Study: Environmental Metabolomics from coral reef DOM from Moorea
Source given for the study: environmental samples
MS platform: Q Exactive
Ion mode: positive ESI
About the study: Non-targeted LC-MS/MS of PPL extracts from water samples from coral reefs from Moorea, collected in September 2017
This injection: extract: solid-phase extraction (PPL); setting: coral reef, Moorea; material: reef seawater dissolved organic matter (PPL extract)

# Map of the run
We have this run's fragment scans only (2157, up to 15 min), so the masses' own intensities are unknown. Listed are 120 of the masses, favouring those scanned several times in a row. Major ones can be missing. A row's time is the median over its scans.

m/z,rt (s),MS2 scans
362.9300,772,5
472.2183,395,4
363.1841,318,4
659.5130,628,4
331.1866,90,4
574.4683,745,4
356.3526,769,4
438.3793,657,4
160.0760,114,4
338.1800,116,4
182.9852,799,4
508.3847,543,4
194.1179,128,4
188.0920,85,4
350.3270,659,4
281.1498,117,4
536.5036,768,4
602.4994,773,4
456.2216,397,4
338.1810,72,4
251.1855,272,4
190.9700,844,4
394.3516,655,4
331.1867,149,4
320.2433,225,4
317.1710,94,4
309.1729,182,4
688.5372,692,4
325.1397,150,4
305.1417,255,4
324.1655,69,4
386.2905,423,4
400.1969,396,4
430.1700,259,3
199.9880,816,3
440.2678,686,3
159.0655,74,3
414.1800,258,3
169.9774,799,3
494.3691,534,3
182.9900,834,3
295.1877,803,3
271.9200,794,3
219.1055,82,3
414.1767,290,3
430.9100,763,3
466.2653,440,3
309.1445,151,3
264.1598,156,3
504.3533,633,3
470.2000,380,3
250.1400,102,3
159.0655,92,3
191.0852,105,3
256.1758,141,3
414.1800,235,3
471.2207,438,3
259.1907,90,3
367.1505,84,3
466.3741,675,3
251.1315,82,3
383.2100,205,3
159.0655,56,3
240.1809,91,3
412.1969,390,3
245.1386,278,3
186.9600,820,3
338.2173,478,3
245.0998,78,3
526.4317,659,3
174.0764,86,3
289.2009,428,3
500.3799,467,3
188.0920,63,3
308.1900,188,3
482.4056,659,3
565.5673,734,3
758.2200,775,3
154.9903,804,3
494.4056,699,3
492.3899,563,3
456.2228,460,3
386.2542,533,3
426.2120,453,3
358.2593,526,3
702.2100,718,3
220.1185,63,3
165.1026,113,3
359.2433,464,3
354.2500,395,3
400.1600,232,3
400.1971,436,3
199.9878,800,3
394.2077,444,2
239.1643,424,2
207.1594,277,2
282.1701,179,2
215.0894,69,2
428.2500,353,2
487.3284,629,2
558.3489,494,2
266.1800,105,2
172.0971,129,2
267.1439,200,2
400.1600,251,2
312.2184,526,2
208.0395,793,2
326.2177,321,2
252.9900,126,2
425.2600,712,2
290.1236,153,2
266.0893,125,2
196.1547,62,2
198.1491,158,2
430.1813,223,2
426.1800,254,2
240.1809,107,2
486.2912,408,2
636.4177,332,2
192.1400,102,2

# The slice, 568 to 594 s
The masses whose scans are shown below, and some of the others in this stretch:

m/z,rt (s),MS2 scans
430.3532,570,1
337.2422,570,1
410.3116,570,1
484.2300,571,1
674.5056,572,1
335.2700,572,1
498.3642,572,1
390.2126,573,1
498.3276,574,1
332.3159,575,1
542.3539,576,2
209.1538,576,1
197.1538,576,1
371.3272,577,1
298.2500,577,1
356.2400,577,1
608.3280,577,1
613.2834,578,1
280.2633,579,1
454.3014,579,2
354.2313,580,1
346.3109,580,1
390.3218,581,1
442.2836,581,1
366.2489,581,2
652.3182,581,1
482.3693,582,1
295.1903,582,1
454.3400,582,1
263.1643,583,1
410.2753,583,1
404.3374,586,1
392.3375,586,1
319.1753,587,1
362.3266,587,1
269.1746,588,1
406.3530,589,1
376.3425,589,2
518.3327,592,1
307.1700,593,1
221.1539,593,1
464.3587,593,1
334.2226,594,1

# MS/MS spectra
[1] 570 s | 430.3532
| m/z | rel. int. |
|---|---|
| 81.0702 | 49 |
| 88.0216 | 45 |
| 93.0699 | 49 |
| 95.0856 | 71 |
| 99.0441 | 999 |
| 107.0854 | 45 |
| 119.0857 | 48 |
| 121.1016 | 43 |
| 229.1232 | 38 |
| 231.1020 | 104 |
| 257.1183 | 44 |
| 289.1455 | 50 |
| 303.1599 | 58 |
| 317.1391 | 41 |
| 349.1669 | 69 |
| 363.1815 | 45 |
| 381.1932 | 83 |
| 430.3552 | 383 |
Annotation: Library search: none. Formula candidates: C24H48NO5+, score 0.49. By mass alone: 99.0441 C5H7O2+, 95.0856 C7H11+.

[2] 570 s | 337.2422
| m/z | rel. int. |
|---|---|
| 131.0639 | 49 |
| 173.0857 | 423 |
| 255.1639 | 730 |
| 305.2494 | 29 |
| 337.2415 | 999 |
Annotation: Best ion formula, uncertain: C18H33N4S+.
Assigned peaks:
- 131.0639 C5H11N2S+
- 173.0857 C6H13N4S+
- 255.1639 C12H23N4S+
- 337.2415 C18H33N4S+ (precursor)

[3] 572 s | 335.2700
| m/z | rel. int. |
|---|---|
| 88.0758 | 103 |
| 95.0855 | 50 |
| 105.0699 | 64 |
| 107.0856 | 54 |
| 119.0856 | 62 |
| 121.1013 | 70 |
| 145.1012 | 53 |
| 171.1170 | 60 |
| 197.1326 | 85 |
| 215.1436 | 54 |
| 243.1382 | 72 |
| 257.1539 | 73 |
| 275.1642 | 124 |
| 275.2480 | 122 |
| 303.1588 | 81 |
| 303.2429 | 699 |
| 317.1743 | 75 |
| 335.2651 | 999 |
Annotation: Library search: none. Formula candidates: C20H35N2O2+, score 0.12. Precursor loses CH4O to 303.2429, C2H4O2 to 275.2480. By mass alone: 171.1170 C13H15+, 145.1012 C11H13+, 121.1013 C9H13+, 119.0856 C9H11+, 107.0856 C8H11+, 105.0699 C8H9+, 95.0855 C7H11+, 88.0758 C4H10NO+.

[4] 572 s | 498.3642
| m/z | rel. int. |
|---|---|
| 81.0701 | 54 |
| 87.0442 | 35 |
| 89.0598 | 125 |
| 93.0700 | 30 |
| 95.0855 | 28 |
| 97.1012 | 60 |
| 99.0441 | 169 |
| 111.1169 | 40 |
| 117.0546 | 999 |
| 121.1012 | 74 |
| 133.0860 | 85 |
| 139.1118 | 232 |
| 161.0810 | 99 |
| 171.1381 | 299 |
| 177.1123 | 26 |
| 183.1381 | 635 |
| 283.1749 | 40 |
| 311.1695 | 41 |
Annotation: Best ion formula, uncertain: C24H52NO9+.
Assigned peaks:
- 81.0701 C6H9+
- 89.0598 C4H9O2+
- 97.1012 C7H13+
- 99.0441 C5H7O2+
- 117.0546 C5H9O3+
- 121.1012 C9H13+
- 133.0860 C6H13O3+
- 139.1118 C9H15O+
- 161.0810 C7H13O4+
- 171.1381 C10H19O2+
- 183.1381 C11H19O2+
- 283.1749 C12H27O7+
- 311.1695 C13H27O8+

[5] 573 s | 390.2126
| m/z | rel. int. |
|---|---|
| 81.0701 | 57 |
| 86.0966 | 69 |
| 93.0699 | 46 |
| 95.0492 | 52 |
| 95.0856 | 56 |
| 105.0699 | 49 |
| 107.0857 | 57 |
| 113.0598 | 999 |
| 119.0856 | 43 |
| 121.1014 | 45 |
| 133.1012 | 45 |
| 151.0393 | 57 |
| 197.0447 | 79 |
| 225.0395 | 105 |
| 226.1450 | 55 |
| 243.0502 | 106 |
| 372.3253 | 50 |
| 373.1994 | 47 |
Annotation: Best ion formula, uncertain: C18H32NO8+.
Assigned peaks:
- 81.0701 C6H9+
- 93.0699 C7H9+
- 95.0492 C6H7O+
- 95.0856 C7H11+
- 105.0699 C8H9+
- 107.0857 C8H11+
- 113.0598 C6H9O2+
- 119.0856 C9H11+
- 121.1014 C9H13+
- 133.1012 C10H13+
- 151.0393 C8H7O3+
- 197.0447 C9H9O5+
- 226.1450 C12H20NO3+

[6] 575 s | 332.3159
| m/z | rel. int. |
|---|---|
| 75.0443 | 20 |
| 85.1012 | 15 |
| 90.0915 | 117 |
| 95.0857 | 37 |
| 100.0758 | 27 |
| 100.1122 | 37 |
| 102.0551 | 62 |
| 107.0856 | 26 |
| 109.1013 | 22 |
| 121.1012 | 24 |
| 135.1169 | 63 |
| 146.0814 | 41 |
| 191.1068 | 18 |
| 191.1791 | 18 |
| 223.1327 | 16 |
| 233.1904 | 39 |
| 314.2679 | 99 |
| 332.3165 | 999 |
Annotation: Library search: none. No confident formula. By mass alone: 121.1012 C9H13+, 109.1013 C8H13+, 107.0856 C8H11+, 102.0551 C4H8NO2+, 100.1122 C6H14N+, 100.0758 C5H10NO+, 95.0857 C7H11+, 90.0915 C4H12NO+, 85.1012 C6H13+, 75.0443 C3H7O2+.

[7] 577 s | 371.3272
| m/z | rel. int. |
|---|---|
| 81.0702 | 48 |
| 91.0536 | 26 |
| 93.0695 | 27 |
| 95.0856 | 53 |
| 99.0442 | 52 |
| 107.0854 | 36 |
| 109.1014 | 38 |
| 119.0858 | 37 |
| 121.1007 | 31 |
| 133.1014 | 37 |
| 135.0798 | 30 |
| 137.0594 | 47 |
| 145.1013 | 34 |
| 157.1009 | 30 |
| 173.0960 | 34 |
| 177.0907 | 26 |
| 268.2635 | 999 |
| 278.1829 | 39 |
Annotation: Best ion formula, uncertain: C21H43N2O3+. This scan alone may not settle the call.
Assigned peaks:
- 81.0702 C6H9+
- 95.0856 C7H11+
- 99.0442 C5H7O2+
- 137.0594 C8H9O2+
- 268.2635 C17H34NO+

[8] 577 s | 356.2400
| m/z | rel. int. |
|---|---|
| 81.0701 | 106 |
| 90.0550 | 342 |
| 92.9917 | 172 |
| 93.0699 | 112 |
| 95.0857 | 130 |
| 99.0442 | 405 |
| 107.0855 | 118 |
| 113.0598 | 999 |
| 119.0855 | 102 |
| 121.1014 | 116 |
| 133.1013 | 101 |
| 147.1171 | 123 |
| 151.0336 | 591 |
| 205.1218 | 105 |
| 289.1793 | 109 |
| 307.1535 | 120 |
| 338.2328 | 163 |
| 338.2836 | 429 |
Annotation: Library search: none. No confident formula. By mass alone: 147.1171 C11H15+, 133.1013 C10H13+, 121.1014 C9H13+, 119.0855 C9H11+, 113.0598 C6H9O2+, 107.0855 C8H11+, 99.0442 C5H7O2+, 95.0857 C7H11+, 93.0699 C7H9+, 90.0550 C3H8NO2+, 81.0701 C6H9+.

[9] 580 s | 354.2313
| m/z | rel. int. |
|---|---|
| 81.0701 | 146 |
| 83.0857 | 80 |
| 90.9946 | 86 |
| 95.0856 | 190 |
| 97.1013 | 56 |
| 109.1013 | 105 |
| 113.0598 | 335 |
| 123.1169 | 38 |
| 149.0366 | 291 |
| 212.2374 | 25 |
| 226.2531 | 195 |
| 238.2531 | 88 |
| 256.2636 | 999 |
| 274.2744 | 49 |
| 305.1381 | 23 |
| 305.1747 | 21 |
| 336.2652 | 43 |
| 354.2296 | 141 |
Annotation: Ion C16H36NO5S+, likely [M+H]+ of C16H35NO5S; structure open.
Assigned peaks:
- 81.0701 C6H9+
- 83.0857 C6H11+
- 95.0856 C7H11+
- 97.1013 C7H13+
- 109.1013 C8H13+
- 113.0598 C6H9O2+
- 226.2531 C15H32N+
- 256.2636 C16H34NO+
- 274.2744 C16H36NO2+
- 354.2296 C16H36NO5S+ (precursor)

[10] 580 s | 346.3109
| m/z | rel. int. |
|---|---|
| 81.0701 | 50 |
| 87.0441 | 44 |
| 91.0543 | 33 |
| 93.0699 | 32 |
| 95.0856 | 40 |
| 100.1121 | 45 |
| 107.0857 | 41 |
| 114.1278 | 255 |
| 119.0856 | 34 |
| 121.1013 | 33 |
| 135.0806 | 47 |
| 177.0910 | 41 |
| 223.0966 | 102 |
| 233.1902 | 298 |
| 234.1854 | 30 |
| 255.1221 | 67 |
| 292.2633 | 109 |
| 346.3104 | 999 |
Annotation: Composition C23H40NO+; not identified further. This scan alone may not settle the call.
Assigned peaks:
- 81.0701 C6H9+
- 91.0543 C7H7+
- 93.0699 C7H9+
- 95.0856 C7H11+
- 100.1121 C6H14N+
- 107.0857 C8H11+
- 114.1278 C7H16N+
- 119.0856 C9H11+
- 121.1013 C9H13+
- 135.0806 C9H11O+
- 233.1902 C16H25O+
- 234.1854 C15H24NO+
- 292.2633 C19H34NO+
- 346.3104 C23H40NO+ (precursor)

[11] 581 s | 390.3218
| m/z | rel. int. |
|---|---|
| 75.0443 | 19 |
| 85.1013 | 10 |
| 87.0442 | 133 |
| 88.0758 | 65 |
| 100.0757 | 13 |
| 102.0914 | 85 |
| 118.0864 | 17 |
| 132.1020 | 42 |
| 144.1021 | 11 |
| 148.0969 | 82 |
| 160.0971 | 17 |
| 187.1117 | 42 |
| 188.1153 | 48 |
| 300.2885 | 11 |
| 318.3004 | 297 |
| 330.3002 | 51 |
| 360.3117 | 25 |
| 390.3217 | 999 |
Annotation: Composition C21H44NO5+; not identified further.
Assigned peaks:
- 75.0443 C3H7O2+
- 87.0442 C4H7O2+
- 88.0758 C4H10NO+
- 100.0757 C5H10NO+
- 102.0914 C5H12NO+
- 118.0864 C5H12NO2+
- 132.1020 C6H14NO2+
- 148.0969 C6H14NO3+
- 160.0971 C7H14NO3+
- 187.1117 C13H15O+
- 318.3004 C18H40NO3+
- 330.3002 C19H40NO3+
- 360.3117 C20H42NO4+
- 390.3217 C21H44NO5+ (precursor)

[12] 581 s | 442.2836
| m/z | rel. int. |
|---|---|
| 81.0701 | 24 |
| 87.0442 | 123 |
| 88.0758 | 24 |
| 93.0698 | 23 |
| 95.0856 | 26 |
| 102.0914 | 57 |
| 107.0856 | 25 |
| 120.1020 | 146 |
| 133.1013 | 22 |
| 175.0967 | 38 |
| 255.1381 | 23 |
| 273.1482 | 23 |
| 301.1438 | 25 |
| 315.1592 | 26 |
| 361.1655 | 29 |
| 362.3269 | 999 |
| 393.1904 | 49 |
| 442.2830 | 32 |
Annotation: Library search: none. Formula candidates: C20H44NO7S+, score 0.09. Precursor loses SO3 to 362.3269. By mass alone: 120.1020 C5H14NO2+, 102.0914 C5H12NO+, 87.0442 C4H7O2+.

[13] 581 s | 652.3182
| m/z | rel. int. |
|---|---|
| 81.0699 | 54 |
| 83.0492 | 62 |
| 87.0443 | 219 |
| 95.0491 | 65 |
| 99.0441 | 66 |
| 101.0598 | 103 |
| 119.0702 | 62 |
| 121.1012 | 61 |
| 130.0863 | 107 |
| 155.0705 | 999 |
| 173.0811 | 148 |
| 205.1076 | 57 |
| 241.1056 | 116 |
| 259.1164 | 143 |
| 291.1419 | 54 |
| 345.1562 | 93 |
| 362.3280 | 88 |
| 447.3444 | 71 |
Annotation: Ion C29H50NO15+, likely [M+NH4]+ of C29H46O15; structure open. Class: Carboxylic acids and derivatives.
Assigned peaks:
- 81.0699 C6H9+
- 83.0492 C5H7O+
- 87.0443 C4H7O2+
- 95.0491 C6H7O+
- 99.0441 C5H7O2+
- 101.0598 C5H9O2+
- 119.0702 C5H11O3+
- 121.1012 C9H13+
- 155.0705 C8H11O3+
- 173.0811 C8H13O4+
- 205.1076 C9H17O5+
- 362.3280 C20H44NO4+

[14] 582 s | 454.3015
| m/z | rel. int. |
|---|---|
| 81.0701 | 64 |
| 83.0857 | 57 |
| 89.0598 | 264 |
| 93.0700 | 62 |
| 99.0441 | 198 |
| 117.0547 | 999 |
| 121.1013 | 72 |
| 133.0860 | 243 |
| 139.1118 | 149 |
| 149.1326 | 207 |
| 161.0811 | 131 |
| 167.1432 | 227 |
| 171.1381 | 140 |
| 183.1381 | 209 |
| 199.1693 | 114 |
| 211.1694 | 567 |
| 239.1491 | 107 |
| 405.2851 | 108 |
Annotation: Ion C21H44NO9+, likely [M+NH4]+ of C21H40O9; structure open.
Assigned peaks:
- 81.0701 C6H9+
- 83.0857 C6H11+
- 89.0598 C4H9O2+
- 93.0700 C7H9+
- 99.0441 C5H7O2+
- 117.0547 C5H9O3+
- 121.1013 C9H13+
- 133.0860 C6H13O3+
- 139.1118 C9H15O+
- 149.1326 C11H17+
- 161.0811 C7H13O4+
- 167.1432 C11H19O+
- 171.1381 C10H19O2+
- 183.1381 C11H19O2+
- 199.1693 C12H23O2+
- 211.1694 C13H23O2+
- 239.1491 C10H23O6+

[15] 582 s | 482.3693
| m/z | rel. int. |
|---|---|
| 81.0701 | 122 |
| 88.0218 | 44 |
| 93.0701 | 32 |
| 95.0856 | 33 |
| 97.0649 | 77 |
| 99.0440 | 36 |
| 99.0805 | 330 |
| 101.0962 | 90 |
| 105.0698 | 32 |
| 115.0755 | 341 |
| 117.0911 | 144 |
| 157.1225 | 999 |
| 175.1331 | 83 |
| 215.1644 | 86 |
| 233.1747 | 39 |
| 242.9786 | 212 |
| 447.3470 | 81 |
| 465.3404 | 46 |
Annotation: Ion C24H52NO8+, likely [M+NH4]+ of C24H48O8; structure open.
Assigned peaks:
- 81.0701 C6H9+
- 97.0649 C6H9O+
- 99.0805 C6H11O+
- 101.0962 C6H13O+
- 115.0755 C6H11O2+
- 117.0911 C6H13O2+
- 157.1225 C9H17O2+
- 175.1331 C9H19O3+
- 215.1644 C12H23O3+

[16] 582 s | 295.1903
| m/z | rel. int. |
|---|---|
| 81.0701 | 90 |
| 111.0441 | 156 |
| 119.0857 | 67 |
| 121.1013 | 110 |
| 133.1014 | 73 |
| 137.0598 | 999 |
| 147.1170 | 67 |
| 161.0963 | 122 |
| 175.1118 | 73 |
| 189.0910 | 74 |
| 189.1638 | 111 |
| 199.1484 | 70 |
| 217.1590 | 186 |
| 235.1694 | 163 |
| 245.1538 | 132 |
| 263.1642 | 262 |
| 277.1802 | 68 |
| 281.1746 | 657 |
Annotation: Ion C17H27O4+, likely [M+H]+ of C17H26O4; structure open.
Assigned peaks:
- 81.0701 C6H9+
- 111.0441 C6H7O2+
- 119.0857 C9H11+
- 121.1013 C9H13+
- 133.1014 C10H13+
- 137.0598 C8H9O2+
- 147.1170 C11H15+
- 161.0963 C11H13O+
- 175.1118 C12H15O+
- 189.1638 C14H21+
- 199.1484 C15H19+
- 217.1590 C15H21O+
- 235.1694 C15H23O2+
- 245.1538 C16H21O2+
- 263.1642 C16H23O3+
- 277.1802 C17H25O3+
- 281.1746 C16H25O4+

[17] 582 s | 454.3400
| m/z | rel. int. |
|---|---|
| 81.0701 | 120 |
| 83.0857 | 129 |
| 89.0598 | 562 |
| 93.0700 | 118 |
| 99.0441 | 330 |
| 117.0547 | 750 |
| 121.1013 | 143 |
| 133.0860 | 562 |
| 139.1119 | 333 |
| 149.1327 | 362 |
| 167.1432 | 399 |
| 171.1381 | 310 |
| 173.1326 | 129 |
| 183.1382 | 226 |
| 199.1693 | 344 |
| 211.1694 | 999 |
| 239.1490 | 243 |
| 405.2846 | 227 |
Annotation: Ion C22H48NO8+, likely [M+NH4]+ of C22H44O8; structure open. Class: Fatty Acyls.
Assigned peaks:
- 81.0701 C6H9+
- 83.0857 C6H11+
- 89.0598 C4H9O2+
- 93.0700 C7H9+
- 99.0441 C5H7O2+
- 117.0547 C5H9O3+
- 121.1013 C9H13+
- 133.0860 C6H13O3+
- 139.1119 C9H15O+
- 149.1327 C11H17+
- 167.1432 C11H19O+
- 171.1381 C10H19O2+
- 173.1326 C13H17+
- 183.1382 C11H19O2+
- 199.1693 C12H23O2+
- 211.1694 C13H23O2+
- 239.1490 C10H23O6+
- 405.2846 C21H41O7+

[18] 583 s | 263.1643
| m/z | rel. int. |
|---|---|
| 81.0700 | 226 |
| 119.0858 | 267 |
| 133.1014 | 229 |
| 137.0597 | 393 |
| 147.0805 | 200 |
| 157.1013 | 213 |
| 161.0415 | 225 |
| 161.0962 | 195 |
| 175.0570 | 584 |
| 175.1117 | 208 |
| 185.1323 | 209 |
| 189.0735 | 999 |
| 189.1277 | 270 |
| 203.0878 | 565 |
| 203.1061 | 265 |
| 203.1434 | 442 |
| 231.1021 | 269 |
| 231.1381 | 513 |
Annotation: Composition C16H23O3+; not identified further.
Assigned peaks:
- 81.0700 C6H9+
- 119.0858 C9H11+
- 133.1014 C10H13+
- 137.0597 C8H9O2+
- 147.0805 C10H11O+
- 157.1013 C12H13+
- 161.0962 C11H13O+
- 175.1117 C12H15O+
- 185.1323 C14H17+
- 189.1277 C13H17O+
- 203.1061 C13H15O2+
- 203.1434 C14H19O+
- 231.1381 C15H19O2+

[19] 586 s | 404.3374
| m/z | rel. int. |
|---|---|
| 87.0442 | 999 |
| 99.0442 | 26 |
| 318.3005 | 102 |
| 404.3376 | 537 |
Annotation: Best ion formula, uncertain: C22H46NO5+.
Assigned peaks:
- 87.0442 C4H7O2+
- 318.3005 C18H40NO3+
- 404.3376 C22H46NO5+ (precursor)

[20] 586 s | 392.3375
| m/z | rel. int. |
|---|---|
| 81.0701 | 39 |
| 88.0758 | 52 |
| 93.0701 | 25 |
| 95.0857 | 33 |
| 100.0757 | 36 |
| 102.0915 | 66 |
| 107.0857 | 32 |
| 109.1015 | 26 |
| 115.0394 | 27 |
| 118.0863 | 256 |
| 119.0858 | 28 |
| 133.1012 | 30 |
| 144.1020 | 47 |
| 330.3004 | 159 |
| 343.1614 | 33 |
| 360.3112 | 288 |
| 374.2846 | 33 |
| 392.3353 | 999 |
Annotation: Best ion formula, uncertain: C21H46NO5+.
Assigned peaks:
- 81.0701 C6H9+
- 88.0758 C4H10NO+
- 93.0701 C7H9+
- 95.0857 C7H11+
- 100.0757 C5H10NO+
- 102.0915 C5H12NO+
- 107.0857 C8H11+
- 109.1015 C8H13+
- 115.0394 C5H7O3+
- 118.0863 C5H12NO2+
- 119.0858 C9H11+
- 133.1012 C10H13+
- 144.1020 C7H14NO2+
- 330.3004 C19H40NO3+
- 360.3112 C20H42NO4+
- 392.3353 C21H46NO5+ (precursor)

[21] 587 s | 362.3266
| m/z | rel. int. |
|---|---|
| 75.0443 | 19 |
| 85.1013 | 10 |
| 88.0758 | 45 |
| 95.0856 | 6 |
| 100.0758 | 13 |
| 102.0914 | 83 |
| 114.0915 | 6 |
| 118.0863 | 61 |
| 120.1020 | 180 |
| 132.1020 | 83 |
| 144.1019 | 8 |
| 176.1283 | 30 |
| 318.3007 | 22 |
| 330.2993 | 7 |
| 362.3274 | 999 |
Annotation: Composition C20H44NO4+; not identified further.
Assigned peaks:
- 75.0443 C3H7O2+
- 85.1013 C6H13+
- 88.0758 C4H10NO+
- 100.0758 C5H10NO+
- 102.0914 C5H12NO+
- 118.0863 C5H12NO2+
- 120.1020 C5H14NO2+
- 132.1020 C6H14NO2+
- 144.1019 C7H14NO2+
- 176.1283 C8H18NO3+
- 318.3007 C18H40NO3+
- 362.3274 C20H44NO4+ (precursor)

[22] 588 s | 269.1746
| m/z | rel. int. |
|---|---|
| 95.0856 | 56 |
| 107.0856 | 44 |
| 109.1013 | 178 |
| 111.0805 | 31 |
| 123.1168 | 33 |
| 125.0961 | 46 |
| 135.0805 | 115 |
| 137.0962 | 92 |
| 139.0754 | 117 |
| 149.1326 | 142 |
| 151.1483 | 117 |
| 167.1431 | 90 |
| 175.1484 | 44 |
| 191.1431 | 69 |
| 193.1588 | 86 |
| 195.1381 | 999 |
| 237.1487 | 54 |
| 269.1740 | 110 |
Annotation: Ion C15H25O4+, likely [M+H]+ of C15H24O4; structure open.
Assigned peaks:
- 95.0856 C7H11+
- 107.0856 C8H11+
- 109.1013 C8H13+
- 125.0961 C8H13O+
- 135.0805 C9H11O+
- 137.0962 C9H13O+
- 139.0754 C8H11O2+
- 149.1326 C11H17+
- 151.1483 C11H19+
- 167.1431 C11H19O+
- 175.1484 C13H19+
- 191.1431 C13H19O+
- 193.1588 C13H21O+
- 195.1381 C12H19O2+
- 237.1487 C14H21O3+
- 269.1740 C15H25O4+ (precursor)

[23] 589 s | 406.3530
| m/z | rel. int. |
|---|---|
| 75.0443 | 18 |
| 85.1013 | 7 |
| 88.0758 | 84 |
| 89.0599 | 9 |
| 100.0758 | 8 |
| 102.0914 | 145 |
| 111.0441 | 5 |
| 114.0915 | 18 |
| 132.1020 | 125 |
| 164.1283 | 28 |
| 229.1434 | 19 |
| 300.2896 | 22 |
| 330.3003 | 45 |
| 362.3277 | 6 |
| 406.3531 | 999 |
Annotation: Composition C22H48NO5+; not identified further.
Assigned peaks:
- 75.0443 C3H7O2+
- 85.1013 C6H13+
- 88.0758 C4H10NO+
- 100.0758 C5H10NO+
- 102.0914 C5H12NO+
- 114.0915 C6H12NO+
- 132.1020 C6H14NO2+
- 164.1283 C7H18NO3+
- 300.2896 C18H38NO2+
- 330.3003 C19H40NO3+
- 362.3277 C20H44NO4+
- 406.3531 C22H48NO5+ (precursor)

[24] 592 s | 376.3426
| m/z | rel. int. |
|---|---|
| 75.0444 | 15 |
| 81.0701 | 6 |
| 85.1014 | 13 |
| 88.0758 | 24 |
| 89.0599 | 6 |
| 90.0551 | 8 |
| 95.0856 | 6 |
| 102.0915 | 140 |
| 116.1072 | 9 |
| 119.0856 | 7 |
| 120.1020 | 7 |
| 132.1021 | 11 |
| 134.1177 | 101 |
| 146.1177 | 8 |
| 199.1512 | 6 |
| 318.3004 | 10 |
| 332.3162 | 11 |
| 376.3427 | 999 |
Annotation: Ion C21H46NO4+, likely [M]+ of C21H46NO4; structure open. Class: Organonitrogen compounds.
Candidates for C21H46NO4 [M]+, with the chance of each:
- CCCCCCCCCCCCOCC(O)C[N+](C)(CCO)CCCO (in silico) (0.15)
- CCCCCCCCCCCCOCC(O)C[N+](CC)(CCO)CCO (0.04)
- something else (0.81)
Assigned peaks:
- 75.0444 C3H7O2+
- 81.0701 C6H9+
- 85.1014 C6H13+
- 88.0758 C4H10NO+
- 90.0551 C3H8NO2+
- 95.0856 C7H11+
- 102.0915 C5H12NO+
- 116.1072 C6H14NO+
- 119.0856 C9H11+
- 120.1020 C5H14NO2+
- 132.1021 C6H14NO2+
- 134.1177 C6H16NO2+
- 146.1177 C7H16NO2+
- 318.3004 C18H40NO3+
- 332.3162 C19H42NO3+
- 376.3427 C21H46NO4+ (precursor)

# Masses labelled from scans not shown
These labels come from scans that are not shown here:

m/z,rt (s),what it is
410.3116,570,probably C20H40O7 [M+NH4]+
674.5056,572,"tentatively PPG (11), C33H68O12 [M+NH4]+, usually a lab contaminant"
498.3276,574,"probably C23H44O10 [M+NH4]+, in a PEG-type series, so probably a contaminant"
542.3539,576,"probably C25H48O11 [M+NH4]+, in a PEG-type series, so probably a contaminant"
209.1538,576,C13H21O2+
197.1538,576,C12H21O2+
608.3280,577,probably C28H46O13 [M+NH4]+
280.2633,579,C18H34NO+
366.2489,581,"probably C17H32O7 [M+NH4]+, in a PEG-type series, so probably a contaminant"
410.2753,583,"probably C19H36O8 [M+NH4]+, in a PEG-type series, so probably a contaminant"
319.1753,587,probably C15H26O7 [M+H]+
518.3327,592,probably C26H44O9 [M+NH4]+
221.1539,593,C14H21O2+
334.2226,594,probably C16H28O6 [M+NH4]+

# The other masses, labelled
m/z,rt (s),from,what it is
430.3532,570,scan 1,unassigned
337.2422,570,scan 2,tentatively C18H33N4S+
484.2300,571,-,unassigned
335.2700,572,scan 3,unassigned
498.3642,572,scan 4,tentatively C24H52NO9+
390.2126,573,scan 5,tentatively C18H32NO8+
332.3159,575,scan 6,unassigned
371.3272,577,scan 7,tentatively C21H43N2O3+
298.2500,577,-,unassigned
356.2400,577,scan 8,unassigned
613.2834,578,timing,probably [M+Na]+ of the molecule that gives 608.3280 (C28H46O13)
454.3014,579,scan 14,"probably C21H40O9 [M+NH4]+, in a PEG-type series, so probably a contaminant"
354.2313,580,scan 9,probably C16H35NO5S [M+H]+
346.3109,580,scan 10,probably C23H40NO+
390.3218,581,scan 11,C21H44NO5+
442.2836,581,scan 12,unassigned
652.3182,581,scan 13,probably C29H46O15 [M+NH4]+
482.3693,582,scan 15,probably C24H48O8 [M+NH4]+
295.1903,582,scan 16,probably C17H26O4 [M+H]+
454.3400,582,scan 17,probably C22H44O8 [M+NH4]+
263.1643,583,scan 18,C16H23O3+
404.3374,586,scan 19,tentatively C22H46NO5+
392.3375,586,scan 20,tentatively C21H46NO5+
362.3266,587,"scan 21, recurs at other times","C20H44NO4+ (perhaps background, or a peak's tail)"
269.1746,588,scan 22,probably C15H24O4 [M+H]+
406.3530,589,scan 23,C22H48NO5+
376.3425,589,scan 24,probably C21H46NO4 [M]+
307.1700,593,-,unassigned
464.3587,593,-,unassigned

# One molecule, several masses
- At 577 s, 2 masses probably come from one molecule, C28H46O13: 608.3280 [M+NH4]+ and 613.2834 [M+Na]+.